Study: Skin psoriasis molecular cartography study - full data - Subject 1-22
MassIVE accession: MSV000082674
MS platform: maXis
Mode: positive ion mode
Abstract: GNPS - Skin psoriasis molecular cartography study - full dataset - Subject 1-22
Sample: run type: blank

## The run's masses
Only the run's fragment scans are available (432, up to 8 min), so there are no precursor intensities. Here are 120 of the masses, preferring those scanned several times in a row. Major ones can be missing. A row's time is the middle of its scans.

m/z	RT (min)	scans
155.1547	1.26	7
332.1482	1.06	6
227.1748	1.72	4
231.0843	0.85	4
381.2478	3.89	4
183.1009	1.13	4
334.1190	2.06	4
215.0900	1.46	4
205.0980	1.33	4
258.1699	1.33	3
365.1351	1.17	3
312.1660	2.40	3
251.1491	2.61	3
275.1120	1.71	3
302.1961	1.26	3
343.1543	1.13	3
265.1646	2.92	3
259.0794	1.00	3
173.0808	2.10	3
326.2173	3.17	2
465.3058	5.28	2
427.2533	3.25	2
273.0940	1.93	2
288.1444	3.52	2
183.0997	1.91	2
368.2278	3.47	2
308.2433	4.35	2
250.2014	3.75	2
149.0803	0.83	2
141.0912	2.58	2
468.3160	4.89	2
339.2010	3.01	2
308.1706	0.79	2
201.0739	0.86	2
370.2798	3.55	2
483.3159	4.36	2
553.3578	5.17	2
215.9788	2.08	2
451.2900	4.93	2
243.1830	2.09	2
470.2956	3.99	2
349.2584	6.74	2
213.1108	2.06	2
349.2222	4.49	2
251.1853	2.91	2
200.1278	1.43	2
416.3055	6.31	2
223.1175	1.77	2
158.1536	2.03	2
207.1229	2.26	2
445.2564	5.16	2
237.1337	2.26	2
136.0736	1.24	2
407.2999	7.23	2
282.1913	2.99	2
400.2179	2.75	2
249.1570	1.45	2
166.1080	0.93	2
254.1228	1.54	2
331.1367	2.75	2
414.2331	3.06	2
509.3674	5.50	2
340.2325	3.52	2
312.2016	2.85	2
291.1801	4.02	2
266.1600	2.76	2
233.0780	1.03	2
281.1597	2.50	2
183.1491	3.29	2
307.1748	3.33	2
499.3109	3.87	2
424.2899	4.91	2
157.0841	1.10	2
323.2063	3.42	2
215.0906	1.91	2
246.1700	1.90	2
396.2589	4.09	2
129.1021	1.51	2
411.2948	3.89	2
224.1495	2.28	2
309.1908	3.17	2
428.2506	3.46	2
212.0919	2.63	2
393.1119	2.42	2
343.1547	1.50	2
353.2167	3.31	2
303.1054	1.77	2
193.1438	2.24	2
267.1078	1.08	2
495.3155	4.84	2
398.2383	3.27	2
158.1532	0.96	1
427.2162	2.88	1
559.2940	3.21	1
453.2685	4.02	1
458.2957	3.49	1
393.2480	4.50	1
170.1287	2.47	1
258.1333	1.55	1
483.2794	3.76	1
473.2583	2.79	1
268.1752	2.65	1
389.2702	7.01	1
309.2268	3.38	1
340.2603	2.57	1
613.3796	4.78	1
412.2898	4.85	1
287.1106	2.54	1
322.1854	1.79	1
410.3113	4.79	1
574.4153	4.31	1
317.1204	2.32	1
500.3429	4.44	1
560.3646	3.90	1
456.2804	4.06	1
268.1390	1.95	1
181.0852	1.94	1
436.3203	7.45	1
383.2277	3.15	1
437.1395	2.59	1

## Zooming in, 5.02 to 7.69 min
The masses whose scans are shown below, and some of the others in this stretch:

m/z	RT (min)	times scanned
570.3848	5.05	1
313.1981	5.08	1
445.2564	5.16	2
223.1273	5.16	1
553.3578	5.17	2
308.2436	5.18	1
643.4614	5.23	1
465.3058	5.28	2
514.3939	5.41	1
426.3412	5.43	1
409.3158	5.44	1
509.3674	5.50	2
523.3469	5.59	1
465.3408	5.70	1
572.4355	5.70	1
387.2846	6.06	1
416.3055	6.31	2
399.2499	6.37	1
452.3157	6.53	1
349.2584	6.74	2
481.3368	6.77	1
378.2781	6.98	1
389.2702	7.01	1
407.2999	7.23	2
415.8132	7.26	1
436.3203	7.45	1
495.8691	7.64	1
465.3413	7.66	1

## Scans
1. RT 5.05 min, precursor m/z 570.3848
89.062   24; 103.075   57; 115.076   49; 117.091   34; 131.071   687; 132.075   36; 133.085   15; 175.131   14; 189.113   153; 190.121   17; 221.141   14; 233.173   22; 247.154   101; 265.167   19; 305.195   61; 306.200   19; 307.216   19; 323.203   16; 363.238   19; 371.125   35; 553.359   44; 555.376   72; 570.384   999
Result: Ranked ion formulas (unconfirmed): C27H56NO11+ 0.42. Fragments with one fitting formula: 115.076 C6H11O2+.

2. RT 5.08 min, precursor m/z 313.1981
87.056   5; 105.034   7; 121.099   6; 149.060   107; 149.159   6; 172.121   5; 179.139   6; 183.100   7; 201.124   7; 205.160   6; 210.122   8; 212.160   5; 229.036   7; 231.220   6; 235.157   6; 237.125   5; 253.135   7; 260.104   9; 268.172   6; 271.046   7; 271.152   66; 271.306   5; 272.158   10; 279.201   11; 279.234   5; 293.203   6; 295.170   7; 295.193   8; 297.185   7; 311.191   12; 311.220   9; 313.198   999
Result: Ion formula C15H30NaO5+; adduct and structure open. This ion alone may not settle the call.

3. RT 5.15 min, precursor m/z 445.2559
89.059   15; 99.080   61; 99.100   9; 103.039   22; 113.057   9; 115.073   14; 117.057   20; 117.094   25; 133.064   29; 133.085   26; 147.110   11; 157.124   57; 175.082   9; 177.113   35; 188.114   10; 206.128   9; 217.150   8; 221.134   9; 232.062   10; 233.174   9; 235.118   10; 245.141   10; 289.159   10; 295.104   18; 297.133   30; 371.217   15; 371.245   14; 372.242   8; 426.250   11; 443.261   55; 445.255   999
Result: Fragments with one fitting formula: 103.039 C4H7O3+, 89.059 C4H9O2+.

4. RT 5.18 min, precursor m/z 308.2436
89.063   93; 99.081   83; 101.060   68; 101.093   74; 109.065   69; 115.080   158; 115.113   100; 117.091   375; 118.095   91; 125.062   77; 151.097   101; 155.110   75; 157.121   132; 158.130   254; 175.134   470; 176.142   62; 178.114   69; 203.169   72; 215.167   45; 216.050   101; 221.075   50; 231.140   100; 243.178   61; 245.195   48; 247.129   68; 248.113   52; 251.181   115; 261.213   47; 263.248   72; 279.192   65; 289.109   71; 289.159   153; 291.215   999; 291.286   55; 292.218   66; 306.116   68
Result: Ranked ion formulas (unconfirmed): C15H34NO5+ 0.79. If right, neutral C15H30O5, [M+NH4]+. If C15H34NO5+: assigned ions: 291.215 C15H31O5+, 176.142 C12H18N+, 175.134 C9H19O3+, 157.121 C9H17O2+, 151.097 C6H15O4+, 117.091 C6H13O2+, 109.065 C7H9O+, 101.060 C5H9O2+, 99.081 C6H11O+. Losses from the precursor: NH3 to 291.215.

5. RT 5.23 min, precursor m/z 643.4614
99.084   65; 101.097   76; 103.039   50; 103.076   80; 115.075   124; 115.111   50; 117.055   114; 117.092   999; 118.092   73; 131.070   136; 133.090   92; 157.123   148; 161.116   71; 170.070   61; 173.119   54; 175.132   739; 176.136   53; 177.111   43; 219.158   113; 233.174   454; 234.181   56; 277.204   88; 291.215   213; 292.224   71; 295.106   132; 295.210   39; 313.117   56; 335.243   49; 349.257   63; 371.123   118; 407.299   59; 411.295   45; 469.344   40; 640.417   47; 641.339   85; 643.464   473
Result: C32H67O12+; most likely C32H66O12 as [M+H]+. No structure assigned. Confidence 0.92.
Possible structures for C32H66O12 [M+H]+ (probability):
  9% CC(O)COC(C)COC(C)COC(C)COC(C)COC(C)COC(C)COC(C)COC(C)COC(C)COCCO (in silico)
  7% CCOCC(O)COC(C)COC(C)COC(C)COC(C)COC(C)COC(C)COC(C)COC(C)COC(C)CO
  84% something else
Fragment ions:
  643.464 C32H67O12+ precursor
  411.295 C20H43O8+
  407.299 C21H43O7+
  349.257 C18H37O6+
  335.243 C17H35O6+
  291.215 C15H31O5+
  233.174 C12H25O4+
  219.158 C11H23O4+
  177.111 C8H17O4+
  175.132 C9H19O3+
  157.123 C9H17O2+
  131.070 C6H11O3+
  117.092 C6H13O2+
  117.055 C5H9O3+
  115.111 C7H15O+
  115.075 C6H11O2+
  103.076 C5H11O2+
  103.039 C4H7O3+
  101.097 C6H13O+

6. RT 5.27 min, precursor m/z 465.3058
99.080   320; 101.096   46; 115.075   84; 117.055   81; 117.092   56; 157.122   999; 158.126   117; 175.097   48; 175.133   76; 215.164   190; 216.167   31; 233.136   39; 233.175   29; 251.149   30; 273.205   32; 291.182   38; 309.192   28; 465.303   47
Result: C23H45O9+; most likely C23H44O9 as [M+H]+. No structure assigned. Confidence 0.76.
Fragment ions:
  465.303 C23H45O9+ precursor
  215.164 C12H23O3+
  175.133 C9H19O3+
  175.097 C8H15O4+
  157.122 C9H17O2+
  117.092 C6H13O2+
  117.055 C5H9O3+
  115.075 C6H11O2+
  101.096 C6H13O+
  99.080 C6H11O+

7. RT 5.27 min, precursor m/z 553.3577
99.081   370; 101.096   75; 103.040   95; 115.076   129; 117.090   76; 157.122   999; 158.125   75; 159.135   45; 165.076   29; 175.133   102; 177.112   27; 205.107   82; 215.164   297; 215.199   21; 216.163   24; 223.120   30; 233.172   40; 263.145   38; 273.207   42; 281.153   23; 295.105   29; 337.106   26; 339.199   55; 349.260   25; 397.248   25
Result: C27H53O11+; most likely C27H52O11 as [M+H]+. No structure assigned. Confidence 0.94. Class: Carboxylic acids and derivatives.
Fragment ions:
  339.199 C15H31O8+
  273.207 C15H29O4+
  215.164 C12H23O3+
  205.107 C9H17O5+
  175.133 C9H19O3+
  157.122 C9H17O2+
  117.090 C6H13O2+
  115.076 C6H11O2+
  103.040 C4H7O3+
  101.096 C6H13O+
  99.081 C6H11O+

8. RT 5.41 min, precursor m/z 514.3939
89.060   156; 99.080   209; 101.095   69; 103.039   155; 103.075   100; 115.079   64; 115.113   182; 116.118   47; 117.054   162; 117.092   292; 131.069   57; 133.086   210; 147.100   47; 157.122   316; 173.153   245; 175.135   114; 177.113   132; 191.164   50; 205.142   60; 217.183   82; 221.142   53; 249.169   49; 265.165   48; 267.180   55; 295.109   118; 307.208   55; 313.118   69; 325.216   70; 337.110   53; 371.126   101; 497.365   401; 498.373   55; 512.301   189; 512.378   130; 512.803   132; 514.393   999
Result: Losses from the precursor: NH3 to 497.365. Fragments with one fitting formula: 117.092 C6H13O2+, 117.054 C5H9O3+, 115.113 C7H15O+, 103.039 C4H7O3+, 89.060 C4H9O2+.

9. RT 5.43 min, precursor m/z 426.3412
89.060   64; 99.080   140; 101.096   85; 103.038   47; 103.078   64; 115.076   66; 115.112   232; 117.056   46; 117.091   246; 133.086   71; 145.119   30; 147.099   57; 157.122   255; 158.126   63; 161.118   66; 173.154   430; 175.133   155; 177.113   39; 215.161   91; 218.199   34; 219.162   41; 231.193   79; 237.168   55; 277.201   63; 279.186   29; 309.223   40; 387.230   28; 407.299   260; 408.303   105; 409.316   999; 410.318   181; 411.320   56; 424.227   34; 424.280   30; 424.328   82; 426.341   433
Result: Best ion formula, uncertain: C21H48NO7+. This spectrum alone may not be enough to confirm it. Confidence 0.65.
Possible structures for C21H44O7 [M+NH4]+ (probability):
  26% CCCCCCCCCOCCOCCOCCOCCOCCOCCO
  74% something else
Fragment ions:
  426.341 C21H48NO7+ precursor
  409.316 C21H45O7+ (NH3 lost)
  237.168 C11H25O5+
  175.133 C9H19O3+
  173.154 C10H21O2+
  161.118 C8H17O3+
  157.122 C9H17O2+
  133.086 C6H13O3+
  117.091 C6H13O2+
  115.112 C7H15O+
  115.076 C6H11O2+
  103.038 C4H7O3+
  101.096 C6H13O+
  99.080 C6H11O+
  89.060 C4H9O2+

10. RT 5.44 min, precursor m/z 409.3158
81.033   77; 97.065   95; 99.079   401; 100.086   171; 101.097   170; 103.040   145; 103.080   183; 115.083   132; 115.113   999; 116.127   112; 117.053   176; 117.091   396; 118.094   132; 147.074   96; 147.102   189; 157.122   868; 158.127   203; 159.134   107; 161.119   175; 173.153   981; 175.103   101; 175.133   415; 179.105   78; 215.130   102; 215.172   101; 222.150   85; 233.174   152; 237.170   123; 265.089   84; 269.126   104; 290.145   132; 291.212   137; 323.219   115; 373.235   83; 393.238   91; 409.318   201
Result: Fragments with one fitting formula: 147.102 C7H15O3+, 101.097 C6H13O+, 100.086 C4H10N3+.

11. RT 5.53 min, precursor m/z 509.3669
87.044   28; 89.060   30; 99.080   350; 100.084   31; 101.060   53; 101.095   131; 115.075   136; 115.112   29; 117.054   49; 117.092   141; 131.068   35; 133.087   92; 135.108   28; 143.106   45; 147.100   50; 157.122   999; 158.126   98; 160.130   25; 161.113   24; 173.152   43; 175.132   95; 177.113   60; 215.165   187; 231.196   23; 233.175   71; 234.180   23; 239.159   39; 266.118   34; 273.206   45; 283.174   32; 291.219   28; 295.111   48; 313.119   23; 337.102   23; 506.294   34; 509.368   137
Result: C26H53O9+; most likely C26H52O9 as [M+H]+. No structure assigned. Confidence 0.84.
Fragment ions:
  509.368 C26H53O9+ precursor
  273.206 C15H29O4+
  233.175 C12H25O4+
  215.165 C12H23O3+
  177.113 C8H17O4+
  175.132 C9H19O3+
  157.122 C9H17O2+
  143.106 C8H15O2+
  117.054 C5H9O3+
  115.075 C6H11O2+
  101.095 C6H13O+
  101.060 C5H9O2+
  99.080 C6H11O+

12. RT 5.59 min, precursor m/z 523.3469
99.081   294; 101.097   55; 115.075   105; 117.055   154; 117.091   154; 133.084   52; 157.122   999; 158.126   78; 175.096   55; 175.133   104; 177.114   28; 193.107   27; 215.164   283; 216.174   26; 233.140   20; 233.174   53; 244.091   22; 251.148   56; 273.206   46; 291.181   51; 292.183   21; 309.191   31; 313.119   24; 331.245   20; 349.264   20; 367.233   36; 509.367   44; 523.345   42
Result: C26H51O10+; most likely C26H50O10 as [M+H]+. No structure assigned. Confidence 0.91.
Fragment ions:
  523.345 C26H51O10+ precursor
  291.181 C14H27O6+
  273.206 C15H29O4+
  251.148 C11H23O6+
  233.174 C12H25O4+
  215.164 C12H23O3+
  175.133 C9H19O3+
  175.096 C8H15O4+
  157.122 C9H17O2+
  117.091 C6H13O2+
  117.055 C5H9O3+
  115.075 C6H11O2+
  101.097 C6H13O+
  99.081 C6H11O+

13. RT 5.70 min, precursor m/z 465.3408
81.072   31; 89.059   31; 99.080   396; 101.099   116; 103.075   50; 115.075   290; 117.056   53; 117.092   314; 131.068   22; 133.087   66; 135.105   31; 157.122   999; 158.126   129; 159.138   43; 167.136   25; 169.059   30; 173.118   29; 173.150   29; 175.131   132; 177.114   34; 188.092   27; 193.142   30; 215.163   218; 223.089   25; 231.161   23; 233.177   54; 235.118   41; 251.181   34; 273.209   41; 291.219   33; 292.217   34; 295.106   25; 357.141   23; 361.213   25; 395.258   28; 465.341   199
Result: C24H49O8+; most likely C24H48O8 as [M+H]+. No structure assigned. Confidence 0.88.
Possible structures for C24H48O8 [M+H]+ (probability):
  16% C=CCOCC(C)OCC(C)OCC(C)OCC(C)OCC(C)OCC(C)OCC(C)O (in silico)
  3% CCC(C)(C)C(=O)OCC(C)OCC(C)OCC(C)OCC(C)OCC(C)OCC(C)O
  81% something else
Fragment ions:
  465.341 C24H49O8+ precursor
  235.118 C10H19O6+
  215.163 C12H23O3+
  175.131 C9H19O3+
  159.138 C9H19O2+
  157.122 C9H17O2+
  133.087 C6H13O3+
  115.075 C6H11O2+
  103.075 C5H11O2+
  99.080 C6H11O+

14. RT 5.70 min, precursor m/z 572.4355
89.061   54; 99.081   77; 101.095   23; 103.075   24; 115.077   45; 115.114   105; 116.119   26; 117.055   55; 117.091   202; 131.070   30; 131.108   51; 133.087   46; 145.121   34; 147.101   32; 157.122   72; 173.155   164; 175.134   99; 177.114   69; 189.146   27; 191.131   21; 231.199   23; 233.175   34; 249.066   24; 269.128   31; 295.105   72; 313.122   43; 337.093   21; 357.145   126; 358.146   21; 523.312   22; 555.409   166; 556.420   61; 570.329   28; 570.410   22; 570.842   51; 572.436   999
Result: Best ion formula, uncertain: C28H62NO10+. This spectrum alone may not be enough to confirm it. Confidence 0.62.
Fragment ions:
  572.436 C28H62NO10+ precursor
  555.409 C28H59O10+ (NH3 lost)
  233.175 C12H25O4+
  231.199 C16H25N+•
  191.131 C12H17NO+•
  177.114 C11H15NO+•
  175.134 C9H19O3+
  173.155 C10H21O2+
  157.122 C9H17O2+
  147.101 C7H15O3+
  131.070 C6H11O3+
  117.091 C6H13O2+
  117.055 C5H9O3+
  103.075 C5H11O2+
  101.095 C6H13O+
  99.081 C6H11O+

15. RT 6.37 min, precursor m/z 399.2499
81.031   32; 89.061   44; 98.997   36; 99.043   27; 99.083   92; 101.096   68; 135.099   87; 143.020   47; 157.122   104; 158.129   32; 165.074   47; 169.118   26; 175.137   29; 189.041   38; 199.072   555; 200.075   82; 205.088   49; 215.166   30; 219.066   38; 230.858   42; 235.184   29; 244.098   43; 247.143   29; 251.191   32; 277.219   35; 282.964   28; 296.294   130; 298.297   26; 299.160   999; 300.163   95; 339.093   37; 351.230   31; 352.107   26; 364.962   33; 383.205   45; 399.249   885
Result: [M+H]+ of C18H39O7P; a weak lead is Tri(butoxyethyl)phosphate, CCCCOCCOP(=O)(OCCOCCCC)OCCOCCCC or something close to it. Confidence 0.52.
Possible structures for C18H39O7P [M+H]+ (probability):
  53% Tri(butoxyethyl)phosphate, CCCCOCCOP(=O)(OCCOCCCC)OCCOCCCC
  8% tris[1-(2-methylpropoxy)ethyl] phosphate, CC(C)COC(C)OP(=O)(OC(C)OCC(C)C)OC(C)OCC(C)C
  39% something else
Fragment ions:
  399.249 C18H40O7P+ precursor
  299.160 C12H28O6P+
  199.072 C6H16O5P+
  157.122 C9H17O2+
  101.096 C6H13O+

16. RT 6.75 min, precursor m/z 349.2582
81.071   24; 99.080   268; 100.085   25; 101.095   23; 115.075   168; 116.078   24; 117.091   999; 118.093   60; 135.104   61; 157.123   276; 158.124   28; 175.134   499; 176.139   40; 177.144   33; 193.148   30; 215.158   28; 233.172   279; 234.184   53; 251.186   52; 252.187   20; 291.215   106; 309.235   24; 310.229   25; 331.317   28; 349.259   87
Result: C18H37O6+; most likely C18H36O6 as [M+H]+. No structure assigned. Confidence 0.73.
Possible structures for C18H36O6 [M+H]+ (probability):
  23% CC1COC(C)COC(C)COC(C)COC(C)COC(C)CO1
  8% 1,5,9,13,17,21-hexaoxacyclotetracosane, C1COCCCOCCCOCCCOCCCOCCCOC1
  69% something else
Fragment ions:
  349.259 C18H37O6+ precursor
  291.215 C15H31O5+ (C3H6O lost)
  251.186 C12H27O5+ (C6H10O lost)
  175.134 C9H19O3+
  157.123 C9H17O2+
  117.091 C6H13O2+
  115.075 C6H11O2+
  99.080 C6H11O+

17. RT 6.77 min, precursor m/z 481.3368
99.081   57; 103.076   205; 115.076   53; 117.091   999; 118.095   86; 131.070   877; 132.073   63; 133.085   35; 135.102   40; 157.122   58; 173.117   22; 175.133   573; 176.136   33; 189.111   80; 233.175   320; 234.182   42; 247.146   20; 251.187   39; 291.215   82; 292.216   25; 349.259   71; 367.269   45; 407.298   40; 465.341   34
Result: C24H49O9+; most likely C24H48O9 as [M+H]+. No structure assigned. Confidence 0.72.
Fragment ions:
  367.269 C18H39O7+
  349.259 C18H37O6+
  291.215 C15H31O5+
  233.175 C12H25O4+
  189.111 C9H17O4+
  175.133 C9H19O3+
  157.122 C9H17O2+
  135.102 C6H15O3+
  131.070 C6H11O3+
  117.091 C6H13O2+
  115.076 C6H11O2+
  103.076 C5H11O2+
  99.081 C6H11O+

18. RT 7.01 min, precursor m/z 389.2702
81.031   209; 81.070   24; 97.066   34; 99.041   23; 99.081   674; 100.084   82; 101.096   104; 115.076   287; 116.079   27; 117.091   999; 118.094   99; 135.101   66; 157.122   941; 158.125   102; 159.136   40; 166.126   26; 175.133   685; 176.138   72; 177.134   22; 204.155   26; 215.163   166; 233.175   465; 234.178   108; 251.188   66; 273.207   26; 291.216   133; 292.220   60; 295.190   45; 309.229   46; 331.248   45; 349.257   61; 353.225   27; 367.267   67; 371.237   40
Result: Ranked ion formulas (unconfirmed): C24H37O4+ 0.34. Fragments with one fitting formula: 135.101 C6H15O3+, 115.076 C6H11O2+.

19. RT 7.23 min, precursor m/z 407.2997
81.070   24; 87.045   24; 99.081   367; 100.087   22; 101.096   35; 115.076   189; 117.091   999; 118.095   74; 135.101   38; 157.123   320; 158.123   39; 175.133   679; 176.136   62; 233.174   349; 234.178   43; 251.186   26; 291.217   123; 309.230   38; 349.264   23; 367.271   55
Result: Ion formula C21H43O7+; adduct and structure open. Confidence 0.99. Class: Organooxygen compounds.
Possible structures (probability):
  7% PPG (7), CC(O)COC(C)COC(C)COC(C)COC(C)COC(C)COC(C)CO as [M+H-H2O]+
  3% C=CCOCC(C)OCC(C)OCC(C)OCC(C)OCC(C)OCC(C)O as [M+H]+
  90% something else
Fragment ions:
  367.271 C18H39O7+ (C3H4 lost)
  291.217 C15H31O5+
  233.174 C12H25O4+
  175.133 C9H19O3+
  157.123 C9H17O2+
  117.091 C6H13O2+
  115.076 C6H11O2+
  99.081 C6H11O+

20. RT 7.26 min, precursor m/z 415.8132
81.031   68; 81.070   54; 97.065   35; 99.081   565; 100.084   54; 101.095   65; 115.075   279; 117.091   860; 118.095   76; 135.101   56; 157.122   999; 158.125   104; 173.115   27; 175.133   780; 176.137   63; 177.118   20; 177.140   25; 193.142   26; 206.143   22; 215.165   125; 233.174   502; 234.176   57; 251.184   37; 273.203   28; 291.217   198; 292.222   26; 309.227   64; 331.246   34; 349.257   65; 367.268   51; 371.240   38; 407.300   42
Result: Fragments with one fitting formula: 135.101 C6H15O3+, 81.070 C6H9+.

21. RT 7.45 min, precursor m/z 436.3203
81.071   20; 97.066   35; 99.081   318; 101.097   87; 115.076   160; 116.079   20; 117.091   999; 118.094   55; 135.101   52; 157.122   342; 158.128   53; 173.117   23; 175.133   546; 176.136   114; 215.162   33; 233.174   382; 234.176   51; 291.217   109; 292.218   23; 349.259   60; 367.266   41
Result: Fragments with one fitting formula: 135.101 C6H15O3+, 115.076 C6H11O2+, 101.097 C6H13O+.

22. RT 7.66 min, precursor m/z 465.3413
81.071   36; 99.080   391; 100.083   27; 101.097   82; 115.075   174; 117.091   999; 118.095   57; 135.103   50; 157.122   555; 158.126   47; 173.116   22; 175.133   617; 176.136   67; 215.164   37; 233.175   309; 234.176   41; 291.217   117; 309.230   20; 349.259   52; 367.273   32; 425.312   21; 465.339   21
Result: C24H49O8+; most likely C24H48O8 as [M+H]+. No structure assigned. Confidence 0.75.
Possible structures (probability):
  16% PPG (8), CC(O)COC(C)COC(C)COC(C)COC(C)COC(C)COC(C)COC(C)CO as [M+H-H2O]+
  4% 1,5,9,13,17,21,25,29-octaoxacyclodotriacontane, C1COCCCOCCCOCCCOCCCOCCCOCCCOCCCOC1 as [M+H]+
  80% something else
Fragment ions:
  465.339 C24H49O8+ precursor
  349.259 C18H37O6+
  291.217 C15H31O5+
  233.175 C12H25O4+
  175.133 C9H19O3+
  157.122 C9H17O2+
  117.091 C6H13O2+
  115.075 C6H11O2+
  101.097 C6H13O+
  99.080 C6H11O+

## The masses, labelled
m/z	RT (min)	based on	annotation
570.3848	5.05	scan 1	unknown
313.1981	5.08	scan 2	probably C15H30NaO5+
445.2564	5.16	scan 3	unknown
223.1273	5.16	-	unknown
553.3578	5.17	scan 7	probably C27H52O11 [M+H]+
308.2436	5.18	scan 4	unknown
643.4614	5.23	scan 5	probably C32H66O12 [M+H]+
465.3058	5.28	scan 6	probably C23H44O9 [M+H]+
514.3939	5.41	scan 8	unknown
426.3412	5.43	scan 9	tentatively C21H48NO7+
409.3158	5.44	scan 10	unknown
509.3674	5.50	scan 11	probably C26H52O9 [M+H]+
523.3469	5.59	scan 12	probably C26H50O10 [M+H]+
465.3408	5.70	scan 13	probably C24H48O8 [M+H]+
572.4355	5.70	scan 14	tentatively C28H62NO10+
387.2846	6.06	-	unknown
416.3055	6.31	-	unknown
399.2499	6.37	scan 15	tentatively Tri(butoxyethyl)phosphate or an isomer, C18H39O7P [M+H]+, usually a lab contaminant
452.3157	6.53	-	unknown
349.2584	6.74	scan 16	probably C18H36O6 [M+H]+
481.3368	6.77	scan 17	probably C24H48O9 [M+H]+
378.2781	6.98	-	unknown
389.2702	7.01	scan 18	unknown
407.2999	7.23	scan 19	C21H43O7+
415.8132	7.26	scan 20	unknown
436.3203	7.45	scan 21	unknown
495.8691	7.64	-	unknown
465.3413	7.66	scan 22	probably C24H48O8 [M+H]+